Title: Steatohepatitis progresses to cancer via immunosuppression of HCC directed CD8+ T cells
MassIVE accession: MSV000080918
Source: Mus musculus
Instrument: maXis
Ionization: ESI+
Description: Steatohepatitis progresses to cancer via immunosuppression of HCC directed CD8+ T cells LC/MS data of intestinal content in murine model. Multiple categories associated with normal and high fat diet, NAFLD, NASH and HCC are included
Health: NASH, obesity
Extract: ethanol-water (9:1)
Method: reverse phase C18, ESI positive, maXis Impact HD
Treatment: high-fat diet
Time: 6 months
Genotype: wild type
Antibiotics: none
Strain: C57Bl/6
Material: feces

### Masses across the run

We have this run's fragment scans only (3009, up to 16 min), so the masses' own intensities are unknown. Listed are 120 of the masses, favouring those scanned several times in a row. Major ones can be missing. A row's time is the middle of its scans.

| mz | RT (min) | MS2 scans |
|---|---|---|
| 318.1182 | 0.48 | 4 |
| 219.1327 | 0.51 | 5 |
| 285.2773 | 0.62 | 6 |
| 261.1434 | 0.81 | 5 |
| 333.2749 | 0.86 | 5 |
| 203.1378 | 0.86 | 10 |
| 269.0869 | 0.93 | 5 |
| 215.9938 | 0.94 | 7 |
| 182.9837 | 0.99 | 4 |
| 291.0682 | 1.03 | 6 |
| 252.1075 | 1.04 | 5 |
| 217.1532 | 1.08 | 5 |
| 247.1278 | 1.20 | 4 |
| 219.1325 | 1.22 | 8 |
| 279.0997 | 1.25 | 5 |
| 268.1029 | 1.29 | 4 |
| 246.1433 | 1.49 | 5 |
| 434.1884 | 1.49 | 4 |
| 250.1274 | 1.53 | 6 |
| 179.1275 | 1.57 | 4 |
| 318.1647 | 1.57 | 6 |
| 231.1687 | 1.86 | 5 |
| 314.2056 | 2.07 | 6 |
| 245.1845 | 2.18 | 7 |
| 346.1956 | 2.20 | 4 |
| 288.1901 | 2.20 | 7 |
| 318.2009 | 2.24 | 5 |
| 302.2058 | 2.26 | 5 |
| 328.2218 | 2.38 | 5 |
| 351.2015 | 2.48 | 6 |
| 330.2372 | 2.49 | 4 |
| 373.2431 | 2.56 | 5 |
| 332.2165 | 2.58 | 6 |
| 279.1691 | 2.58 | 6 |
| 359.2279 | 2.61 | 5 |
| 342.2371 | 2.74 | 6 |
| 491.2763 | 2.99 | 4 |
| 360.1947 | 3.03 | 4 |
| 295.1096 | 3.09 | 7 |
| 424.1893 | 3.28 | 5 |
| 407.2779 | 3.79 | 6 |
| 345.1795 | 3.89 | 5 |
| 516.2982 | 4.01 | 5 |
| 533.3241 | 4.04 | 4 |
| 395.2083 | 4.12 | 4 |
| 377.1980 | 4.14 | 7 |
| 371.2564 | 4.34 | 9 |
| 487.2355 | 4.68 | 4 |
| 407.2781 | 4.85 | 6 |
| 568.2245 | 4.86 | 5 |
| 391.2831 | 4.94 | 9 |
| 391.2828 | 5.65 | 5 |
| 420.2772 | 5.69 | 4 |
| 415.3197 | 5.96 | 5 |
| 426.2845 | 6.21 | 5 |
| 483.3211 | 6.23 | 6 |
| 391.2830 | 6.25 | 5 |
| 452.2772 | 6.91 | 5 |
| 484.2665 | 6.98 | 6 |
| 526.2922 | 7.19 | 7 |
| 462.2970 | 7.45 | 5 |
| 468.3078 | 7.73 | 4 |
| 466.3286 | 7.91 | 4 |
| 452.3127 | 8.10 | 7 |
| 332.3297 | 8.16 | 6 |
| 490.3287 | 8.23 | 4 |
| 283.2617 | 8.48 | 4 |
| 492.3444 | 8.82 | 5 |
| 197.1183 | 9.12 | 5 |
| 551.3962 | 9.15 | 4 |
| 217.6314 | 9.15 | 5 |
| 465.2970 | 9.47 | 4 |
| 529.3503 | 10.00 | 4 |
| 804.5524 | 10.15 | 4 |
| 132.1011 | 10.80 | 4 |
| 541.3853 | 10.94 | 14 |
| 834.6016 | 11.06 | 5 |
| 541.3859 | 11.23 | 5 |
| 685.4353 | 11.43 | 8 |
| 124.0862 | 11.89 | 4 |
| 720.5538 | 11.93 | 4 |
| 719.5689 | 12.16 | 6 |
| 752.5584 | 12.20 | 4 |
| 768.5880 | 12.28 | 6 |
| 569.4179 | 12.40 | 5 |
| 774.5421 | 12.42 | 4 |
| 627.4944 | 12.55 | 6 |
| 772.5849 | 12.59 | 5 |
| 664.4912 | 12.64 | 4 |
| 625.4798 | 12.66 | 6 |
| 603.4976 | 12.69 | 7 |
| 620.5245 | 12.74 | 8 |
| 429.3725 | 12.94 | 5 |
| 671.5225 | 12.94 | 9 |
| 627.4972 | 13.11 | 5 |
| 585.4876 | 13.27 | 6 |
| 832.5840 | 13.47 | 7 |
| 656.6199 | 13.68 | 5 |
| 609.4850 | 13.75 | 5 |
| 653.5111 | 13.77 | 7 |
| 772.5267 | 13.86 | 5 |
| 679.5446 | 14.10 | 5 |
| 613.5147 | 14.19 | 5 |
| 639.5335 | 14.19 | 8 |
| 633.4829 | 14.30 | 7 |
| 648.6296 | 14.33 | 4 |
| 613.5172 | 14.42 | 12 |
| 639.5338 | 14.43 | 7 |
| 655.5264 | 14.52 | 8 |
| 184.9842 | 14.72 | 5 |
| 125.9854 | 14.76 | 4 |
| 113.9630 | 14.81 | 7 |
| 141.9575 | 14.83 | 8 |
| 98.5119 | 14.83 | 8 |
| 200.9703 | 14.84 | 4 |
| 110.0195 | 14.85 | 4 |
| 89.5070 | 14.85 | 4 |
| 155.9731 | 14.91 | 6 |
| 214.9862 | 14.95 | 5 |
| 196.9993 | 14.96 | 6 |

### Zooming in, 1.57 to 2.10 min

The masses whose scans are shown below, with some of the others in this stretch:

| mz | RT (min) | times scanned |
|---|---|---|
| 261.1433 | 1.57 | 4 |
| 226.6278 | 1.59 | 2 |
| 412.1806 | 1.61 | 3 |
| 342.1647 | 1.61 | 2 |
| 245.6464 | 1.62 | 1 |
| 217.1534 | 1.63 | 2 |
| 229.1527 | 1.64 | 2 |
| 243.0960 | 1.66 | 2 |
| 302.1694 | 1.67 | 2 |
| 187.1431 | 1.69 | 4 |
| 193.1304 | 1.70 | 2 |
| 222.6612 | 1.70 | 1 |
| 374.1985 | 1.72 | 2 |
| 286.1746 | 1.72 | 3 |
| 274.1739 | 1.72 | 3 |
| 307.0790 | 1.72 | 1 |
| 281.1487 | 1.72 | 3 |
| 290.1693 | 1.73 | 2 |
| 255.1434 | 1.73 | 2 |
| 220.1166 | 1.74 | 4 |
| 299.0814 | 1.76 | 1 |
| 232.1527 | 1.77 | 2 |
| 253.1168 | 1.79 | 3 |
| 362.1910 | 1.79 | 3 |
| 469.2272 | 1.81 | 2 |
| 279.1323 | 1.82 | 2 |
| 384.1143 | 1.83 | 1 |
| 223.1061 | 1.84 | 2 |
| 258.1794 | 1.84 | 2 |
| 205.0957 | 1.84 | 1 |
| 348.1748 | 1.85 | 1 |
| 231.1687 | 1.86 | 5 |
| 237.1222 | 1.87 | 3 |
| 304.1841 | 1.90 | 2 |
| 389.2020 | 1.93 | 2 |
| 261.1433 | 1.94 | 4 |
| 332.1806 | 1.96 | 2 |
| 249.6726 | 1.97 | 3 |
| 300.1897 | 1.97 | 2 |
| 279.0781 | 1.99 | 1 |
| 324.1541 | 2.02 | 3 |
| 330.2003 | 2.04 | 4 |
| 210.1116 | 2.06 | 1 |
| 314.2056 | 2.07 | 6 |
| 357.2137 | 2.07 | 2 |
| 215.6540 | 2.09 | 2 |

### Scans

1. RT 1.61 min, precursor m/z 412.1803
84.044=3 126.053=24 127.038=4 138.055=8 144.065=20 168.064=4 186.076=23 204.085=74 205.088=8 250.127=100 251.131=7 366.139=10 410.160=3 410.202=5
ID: C16H30NO11+; most likely C16H29NO11 as [M+H]+. No structure assigned. (p = 0.98). Likely class: Organooxygen compounds.
Ranked candidates for C16H29NO11 [M+H]+:
  CCOC1OC(CO)C(O)C(OC2OC(CO)C(O)C(O)C2O)C1NC(C)=O (in silico) (0.16)
  CCOC1OC(CO)C(O)C(OC2OC(CO)C(O)C(O)C2NC(C)=O)C1O (0.03)
  other (0.81)
Annotated peaks:
  126.053: C6H8NO2+
  127.038: C6H7O3+
  138.055: C7H8NO2+
  144.065: C6H10NO3+
  186.076: C8H12NO4+
  204.085: C8H14NO5+
  250.127: C10H20NO6+
  366.139: C14H24NO10+

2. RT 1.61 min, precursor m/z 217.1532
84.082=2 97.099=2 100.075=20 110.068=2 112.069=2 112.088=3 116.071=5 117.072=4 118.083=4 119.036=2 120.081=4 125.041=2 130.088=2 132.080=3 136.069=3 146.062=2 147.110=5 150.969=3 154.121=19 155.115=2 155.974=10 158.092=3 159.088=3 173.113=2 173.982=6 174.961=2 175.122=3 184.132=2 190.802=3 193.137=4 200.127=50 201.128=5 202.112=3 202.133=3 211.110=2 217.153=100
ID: C10H21N2O3+; most likely C10H20N2O3 as [M+H]+. No structure assigned. (p = 0.93).
Ranked candidates for C10H20N2O3 [M+H]+:
  2-(5-aminopentanoylamino)-3-methylbutanoic acid, CC(C)C(NC(=O)CCCCN)C(=O)O (0.17)
  other (0.83)
Annotated peaks:
  100.075: C5H10NO+
  116.071: C5H10NO2+
  120.081: C8H10N+
  132.080: C9H10N+
  154.121: C9H16NO+
  200.127: C10H18NO3+
  217.153: C10H21N2O3+ (precursor)

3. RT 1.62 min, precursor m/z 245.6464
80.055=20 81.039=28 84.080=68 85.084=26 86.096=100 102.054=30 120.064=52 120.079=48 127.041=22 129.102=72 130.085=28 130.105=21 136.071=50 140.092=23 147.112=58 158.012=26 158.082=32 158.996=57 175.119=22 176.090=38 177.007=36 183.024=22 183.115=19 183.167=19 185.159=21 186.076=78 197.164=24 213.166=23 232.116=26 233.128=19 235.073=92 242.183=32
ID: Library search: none. No formula scored well.

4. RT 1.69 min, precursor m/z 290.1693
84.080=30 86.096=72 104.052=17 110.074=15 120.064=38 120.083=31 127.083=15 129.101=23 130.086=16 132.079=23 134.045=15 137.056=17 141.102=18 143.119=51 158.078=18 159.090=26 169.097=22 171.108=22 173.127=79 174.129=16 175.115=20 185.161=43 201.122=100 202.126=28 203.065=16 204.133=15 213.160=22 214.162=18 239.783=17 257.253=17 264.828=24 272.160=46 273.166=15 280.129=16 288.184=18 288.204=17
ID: C12H24N3O5+; most likely C12H23N3O5 as [M+H]+. No structure assigned. (p = 0.93).
Annotated peaks:
  84.080: C5H10N+
  86.096: C5H12N+
  120.064: C4H10NO3+
  129.101: C6H13N2O+
  130.086: C6H12NO2+
  132.079: C9H10N+
  137.056: C3H9N2O4+
  141.102: C7H13N2O+
  159.090: C10H11N2+
  169.097: C8H13N2O2+
  173.127: C8H17N2O2+
  201.122: C9H17N2O3+
  203.065: C7H11N2O5+
  204.133: C8H18N3O3+
  272.160: C12H22N3O4+

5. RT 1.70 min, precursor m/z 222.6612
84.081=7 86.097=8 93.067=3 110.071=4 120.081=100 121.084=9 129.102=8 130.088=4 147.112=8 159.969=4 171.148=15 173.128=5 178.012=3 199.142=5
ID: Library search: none. No formula scored well.

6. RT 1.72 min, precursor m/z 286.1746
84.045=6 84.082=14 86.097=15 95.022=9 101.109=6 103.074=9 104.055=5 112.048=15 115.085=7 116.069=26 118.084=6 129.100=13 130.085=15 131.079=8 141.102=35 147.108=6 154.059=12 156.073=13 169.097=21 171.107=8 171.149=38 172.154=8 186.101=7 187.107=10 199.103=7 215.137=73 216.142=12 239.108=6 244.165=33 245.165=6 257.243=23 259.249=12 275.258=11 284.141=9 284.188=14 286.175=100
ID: C13H24N3O4+; most likely C13H23N3O4 as [M+H]+. No structure assigned. (p = 0.92).
Annotated peaks:
  115.085: C5H11N2O+
  116.069: C5H10NO2+
  130.085: C6H12NO2+
  141.102: C7H13N2O+
  169.097: C8H13N2O2+
  171.149: C9H19N2O+
  186.101: C11H12N3+
  187.107: C8H15N2O3+
  215.137: C10H19N2O3+
  244.165: C11H22N3O3+
  286.175: C13H24N3O4+ (precursor)

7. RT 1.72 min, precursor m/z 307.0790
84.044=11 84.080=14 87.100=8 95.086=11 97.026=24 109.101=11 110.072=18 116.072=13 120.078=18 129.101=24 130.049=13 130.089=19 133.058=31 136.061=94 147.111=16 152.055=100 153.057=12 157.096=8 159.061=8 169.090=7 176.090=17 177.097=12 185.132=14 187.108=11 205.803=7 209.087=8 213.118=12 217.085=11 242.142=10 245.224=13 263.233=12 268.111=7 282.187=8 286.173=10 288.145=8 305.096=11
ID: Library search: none. No formula scored well. Fragments with one fitting formula: 109.101 C8H13+, 95.086 C7H11+, 84.080 C5H10N+, 84.044 C4H6NO+.

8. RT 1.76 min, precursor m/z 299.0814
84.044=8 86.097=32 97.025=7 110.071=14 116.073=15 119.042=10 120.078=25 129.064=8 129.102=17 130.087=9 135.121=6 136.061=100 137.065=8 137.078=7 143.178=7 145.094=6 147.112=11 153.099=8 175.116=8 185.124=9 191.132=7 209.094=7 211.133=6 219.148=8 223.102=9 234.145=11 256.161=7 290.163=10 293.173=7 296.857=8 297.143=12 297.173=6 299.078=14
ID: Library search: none. No formula scored well. Fragments with one fitting formula: 86.097 C5H12N+, 84.044 C4H6NO+.

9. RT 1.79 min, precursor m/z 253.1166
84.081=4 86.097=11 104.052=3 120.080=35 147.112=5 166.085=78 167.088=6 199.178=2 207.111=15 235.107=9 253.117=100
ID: Level 3: C12H16N2O4 | [M+H]+ | Ser-phe or isomer | c1cccc(CC(NC(=O)C(N)CO)C(=O)O)c1.
Annotated peaks:
  84.081: C5H10N+
  86.097: C5H12N+
  120.080: C8H10N+
  166.085: C9H12NO2+
  207.111: C11H15N2O2+
  235.107: C12H15N2O3+
  253.117: C12H17N2O4+ (precursor)

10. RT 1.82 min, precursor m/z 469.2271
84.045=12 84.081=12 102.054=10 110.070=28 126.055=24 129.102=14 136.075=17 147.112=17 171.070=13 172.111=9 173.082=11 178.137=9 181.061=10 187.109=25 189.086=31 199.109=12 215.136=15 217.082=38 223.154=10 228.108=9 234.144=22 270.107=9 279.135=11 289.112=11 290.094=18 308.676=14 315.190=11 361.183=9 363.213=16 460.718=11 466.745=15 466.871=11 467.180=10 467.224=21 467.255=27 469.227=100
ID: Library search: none. No formula scored well. Fragments with one fitting formula: 147.112 C6H15N2O2+, 129.102 C6H13N2O+, 110.070 C5H8N3+, 102.054 C4H8NO2+, 84.081 C5H10N+, 84.045 C4H6NO+.

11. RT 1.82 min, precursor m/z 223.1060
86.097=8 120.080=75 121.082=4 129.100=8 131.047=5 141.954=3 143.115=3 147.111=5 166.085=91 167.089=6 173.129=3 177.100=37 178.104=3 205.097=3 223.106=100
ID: Putatively Glycyl-L-phenylalanine (C11H14N2O3, [M+H]+): NCC(=O)NC(Cc1ccccc1)C(=O)O No standard was run, so an isomer is possible.
Annotated peaks:
  120.080: C8H10N+ phenylalanine immonium
  131.047: C9H7O+
  166.085: C9H12NO2+
  177.100: C10H13N2O+
  205.097: C11H13N2O2+
  223.106: C11H15N2O3+ (precursor)

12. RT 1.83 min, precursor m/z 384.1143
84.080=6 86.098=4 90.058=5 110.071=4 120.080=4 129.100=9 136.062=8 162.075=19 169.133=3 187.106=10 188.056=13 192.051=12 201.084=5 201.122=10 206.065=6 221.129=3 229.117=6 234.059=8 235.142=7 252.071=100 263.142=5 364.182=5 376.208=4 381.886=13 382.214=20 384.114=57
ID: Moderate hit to S-N6-succinyladenosine, O=C(O)CC(Nc1ncnc2c1ncn2C1OC(CO)C(O)C1O)C(=O)O; C14H17N5O8 as [M+H]+. The formula is firmer than the structure.
Annotated peaks:
  162.075: C6H12NO4+
  188.056: C8H6N5O+
  192.051: C7H6N5O2+
  234.059: C8H12NO7+
  252.071: C9H10N5O4+
  384.114: C14H18N5O8+ (precursor)

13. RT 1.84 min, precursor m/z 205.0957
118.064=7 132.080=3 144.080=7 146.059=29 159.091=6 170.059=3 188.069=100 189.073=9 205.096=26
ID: [M+H]+, C11H12N2O2, NC(Cc1c[nH]c2ccccc12)C(=O)O, Tryptophan [level 2] Could also be O=C(O)CNCc1c[nH]c2ccccc12.
Annotated peaks:
  118.064: C8H8N+
  132.080: C9H10N+
  144.080: C10H10N+
  146.059: C9H8NO+
  159.091: C10H11N2+
  170.059: C11H8NO+
  188.069: C11H10NO2+
  205.096: C11H13N2O2+ (precursor)

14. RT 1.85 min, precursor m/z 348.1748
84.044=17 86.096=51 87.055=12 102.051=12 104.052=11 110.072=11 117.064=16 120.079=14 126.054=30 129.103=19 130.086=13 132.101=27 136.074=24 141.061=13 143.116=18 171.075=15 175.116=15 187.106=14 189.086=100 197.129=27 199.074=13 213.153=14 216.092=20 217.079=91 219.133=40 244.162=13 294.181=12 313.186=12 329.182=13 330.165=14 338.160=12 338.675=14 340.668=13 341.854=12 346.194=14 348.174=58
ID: C14H26N3O7+; most likely C14H25N3O7 as [M+H]+. No structure assigned. (p = 0.94).
Annotated peaks:
  84.044: C4H6NO+
  86.096: C5H12N+
  87.055: C3H7N2O+
  126.054: C6H8NO2+
  129.103: C6H13N2O+
  130.086: C6H12NO2+
  132.101: C6H14NO2+
  136.074: C8H10NO+
  143.116: C7H15N2O+
  171.075: C7H11N2O3+
  187.106: C8H15N2O3+
  189.086: C7H13N2O4+
  197.129: C10H17N2O2+
  199.074: C13H11O2+
  219.133: C9H19N2O4+
  330.165: C14H24N3O6+
  348.174: C14H26N3O7+ (precursor)

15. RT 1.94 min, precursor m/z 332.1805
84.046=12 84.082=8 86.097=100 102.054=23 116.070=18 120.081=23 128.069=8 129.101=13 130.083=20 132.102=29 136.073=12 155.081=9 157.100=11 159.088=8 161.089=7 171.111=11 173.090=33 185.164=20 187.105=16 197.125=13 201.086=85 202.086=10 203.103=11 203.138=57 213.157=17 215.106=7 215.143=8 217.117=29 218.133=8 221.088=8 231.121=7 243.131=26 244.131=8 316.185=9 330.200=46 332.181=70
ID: C14H26N3O6+; most likely C14H25N3O6 as [M+H]+. No structure assigned. (p = 0.95).
Ranked candidates for C14H25N3O6 [M+H]+:
  Glu-Ala-Leu, CC(C)CC(NC(=O)C(C)NC(=O)C(N)CCC(=O)O)C(=O)O (0.07)
  Glu-Ala-Ile, CCC(C)C(NC(=O)C(C)NC(=O)C(N)CCC(=O)O)C(=O)O (0.04)
  other (0.89)
Annotated peaks:
  86.097: C5H12N+
  102.054: C4H8NO2+
  116.070: C5H10NO2+
  120.081: C8H10N+
  128.069: C6H10NO2+
  129.101: C6H13N2O+
  132.102: C6H14NO2+
  155.081: C7H11N2O2+
  157.100: C12H13+
  171.111: C8H15N2O2+
  185.164: C10H21N2O+
  187.105: C8H15N2O3+
  201.086: C8H13N2O4+
  202.086: C12H12NO2+
  203.103: C8H15N2O4+
  203.138: C9H19N2O3+
  217.117: C9H17N2O4+
  231.121: C11H19O5+
  243.131: C11H19N2O4+
  332.181: C14H26N3O6+ (precursor)

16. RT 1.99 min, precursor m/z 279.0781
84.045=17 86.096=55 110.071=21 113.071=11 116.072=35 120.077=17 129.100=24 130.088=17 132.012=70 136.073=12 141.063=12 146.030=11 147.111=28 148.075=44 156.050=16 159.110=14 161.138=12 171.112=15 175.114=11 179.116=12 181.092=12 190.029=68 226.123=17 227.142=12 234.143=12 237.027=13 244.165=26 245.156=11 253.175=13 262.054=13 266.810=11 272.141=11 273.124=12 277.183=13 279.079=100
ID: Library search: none. No formula scored well. Fragments with one fitting formula: 113.071 C5H9N2O+, 84.045 C4H6NO+.

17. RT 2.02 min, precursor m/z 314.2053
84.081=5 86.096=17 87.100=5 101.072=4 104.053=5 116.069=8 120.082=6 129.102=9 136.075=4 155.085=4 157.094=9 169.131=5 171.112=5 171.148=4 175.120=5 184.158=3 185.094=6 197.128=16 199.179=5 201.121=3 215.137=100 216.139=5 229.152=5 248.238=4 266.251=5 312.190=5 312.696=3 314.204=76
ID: C15H28N3O4+; most likely C15H27N3O4 as [M+H]+. No structure assigned. (p = 0.91).
Annotated peaks:
  84.081: C5H10N+
  86.096: C5H12N+
  116.069: C5H10NO2+
  129.102: C6H13N2O+
  171.112: C8H15N2O2+
  185.094: C13H13O+
  197.128: C10H17N2O2+
  199.179: C11H23N2O+
  215.137: C10H19N2O3+
  229.152: C11H21N2O3+
  314.204: C15H28N3O4+ (precursor)

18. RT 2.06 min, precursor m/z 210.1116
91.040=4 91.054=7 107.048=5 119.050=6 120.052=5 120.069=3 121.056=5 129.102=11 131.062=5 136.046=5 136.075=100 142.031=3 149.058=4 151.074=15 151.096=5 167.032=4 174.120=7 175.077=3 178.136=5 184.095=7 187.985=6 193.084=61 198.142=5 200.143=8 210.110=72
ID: C11H16NO3+; most likely C11H15NO3 as [M+H]+. No structure assigned. (p = 0.90).
Ranked candidates for C11H15NO3 [M+H]+:
  Tyrosine ethyl ester, CCOC(=O)C(N)Cc1ccc(O)cc1 (0.26)
  other (0.74)
Annotated peaks:
  91.054: C7H7+
  107.048: C7H7O+
  136.075: C8H10NO+
  149.058: C9H9O2+
  151.074: C9H11O2+
  184.095: C9H14NO3+
  193.084: C11H13O3+
  210.110: C11H16NO3+ (precursor)

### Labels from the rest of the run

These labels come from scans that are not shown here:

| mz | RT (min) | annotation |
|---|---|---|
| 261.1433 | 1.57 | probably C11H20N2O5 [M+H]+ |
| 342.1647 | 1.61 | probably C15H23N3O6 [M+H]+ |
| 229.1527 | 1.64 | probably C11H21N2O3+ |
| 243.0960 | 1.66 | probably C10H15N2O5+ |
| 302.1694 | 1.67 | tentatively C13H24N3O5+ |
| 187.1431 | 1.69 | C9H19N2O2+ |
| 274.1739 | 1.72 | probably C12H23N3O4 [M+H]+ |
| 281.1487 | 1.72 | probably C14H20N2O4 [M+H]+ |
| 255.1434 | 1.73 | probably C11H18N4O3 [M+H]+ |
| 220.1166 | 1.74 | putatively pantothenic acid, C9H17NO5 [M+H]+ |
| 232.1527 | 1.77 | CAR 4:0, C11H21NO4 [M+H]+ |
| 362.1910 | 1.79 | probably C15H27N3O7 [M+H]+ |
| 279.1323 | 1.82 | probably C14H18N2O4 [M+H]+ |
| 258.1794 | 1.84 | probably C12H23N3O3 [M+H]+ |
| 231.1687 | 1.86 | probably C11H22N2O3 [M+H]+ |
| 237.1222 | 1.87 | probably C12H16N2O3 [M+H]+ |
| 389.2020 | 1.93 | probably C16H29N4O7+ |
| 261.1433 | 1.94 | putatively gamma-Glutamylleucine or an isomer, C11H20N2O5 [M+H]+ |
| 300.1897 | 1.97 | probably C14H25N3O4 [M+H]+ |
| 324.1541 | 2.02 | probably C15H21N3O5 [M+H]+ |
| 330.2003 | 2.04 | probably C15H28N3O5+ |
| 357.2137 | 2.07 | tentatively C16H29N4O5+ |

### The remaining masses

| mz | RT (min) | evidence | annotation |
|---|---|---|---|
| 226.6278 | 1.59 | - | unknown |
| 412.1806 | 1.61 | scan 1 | probably C16H29NO11 [M+H]+ |
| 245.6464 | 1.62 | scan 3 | unknown |
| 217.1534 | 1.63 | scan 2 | probably C10H20N2O3 [M+H]+ |
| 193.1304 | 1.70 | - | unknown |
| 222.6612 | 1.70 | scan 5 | unknown |
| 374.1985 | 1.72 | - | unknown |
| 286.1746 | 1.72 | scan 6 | probably C13H23N3O4 [M+H]+ |
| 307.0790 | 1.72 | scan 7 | unknown |
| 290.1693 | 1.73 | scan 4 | probably C12H23N3O5 [M+H]+ |
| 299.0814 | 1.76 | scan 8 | unknown |
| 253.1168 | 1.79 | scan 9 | tentatively Ser-phe or an isomer, C12H16N2O4 [M+H]+ |
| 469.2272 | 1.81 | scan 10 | unknown |
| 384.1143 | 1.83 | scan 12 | tentatively S-N6-succinyladenosine or an isomer, C14H17N5O8 [M+H]+ |
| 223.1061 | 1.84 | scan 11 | putatively Glycyl-L-phenylalanine, C11H14N2O3 [M+H]+ |
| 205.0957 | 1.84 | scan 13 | putatively Tryptophan or an isomer, C11H12N2O2 [M+H]+ |
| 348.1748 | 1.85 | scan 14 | probably C14H25N3O7 [M+H]+ |
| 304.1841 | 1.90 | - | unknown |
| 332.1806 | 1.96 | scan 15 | probably C14H25N3O6 [M+H]+ |
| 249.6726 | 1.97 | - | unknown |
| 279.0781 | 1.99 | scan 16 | unknown |
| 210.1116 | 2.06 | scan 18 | probably C11H15NO3 [M+H]+ |
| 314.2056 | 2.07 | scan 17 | probably C15H27N3O4 [M+H]+ |
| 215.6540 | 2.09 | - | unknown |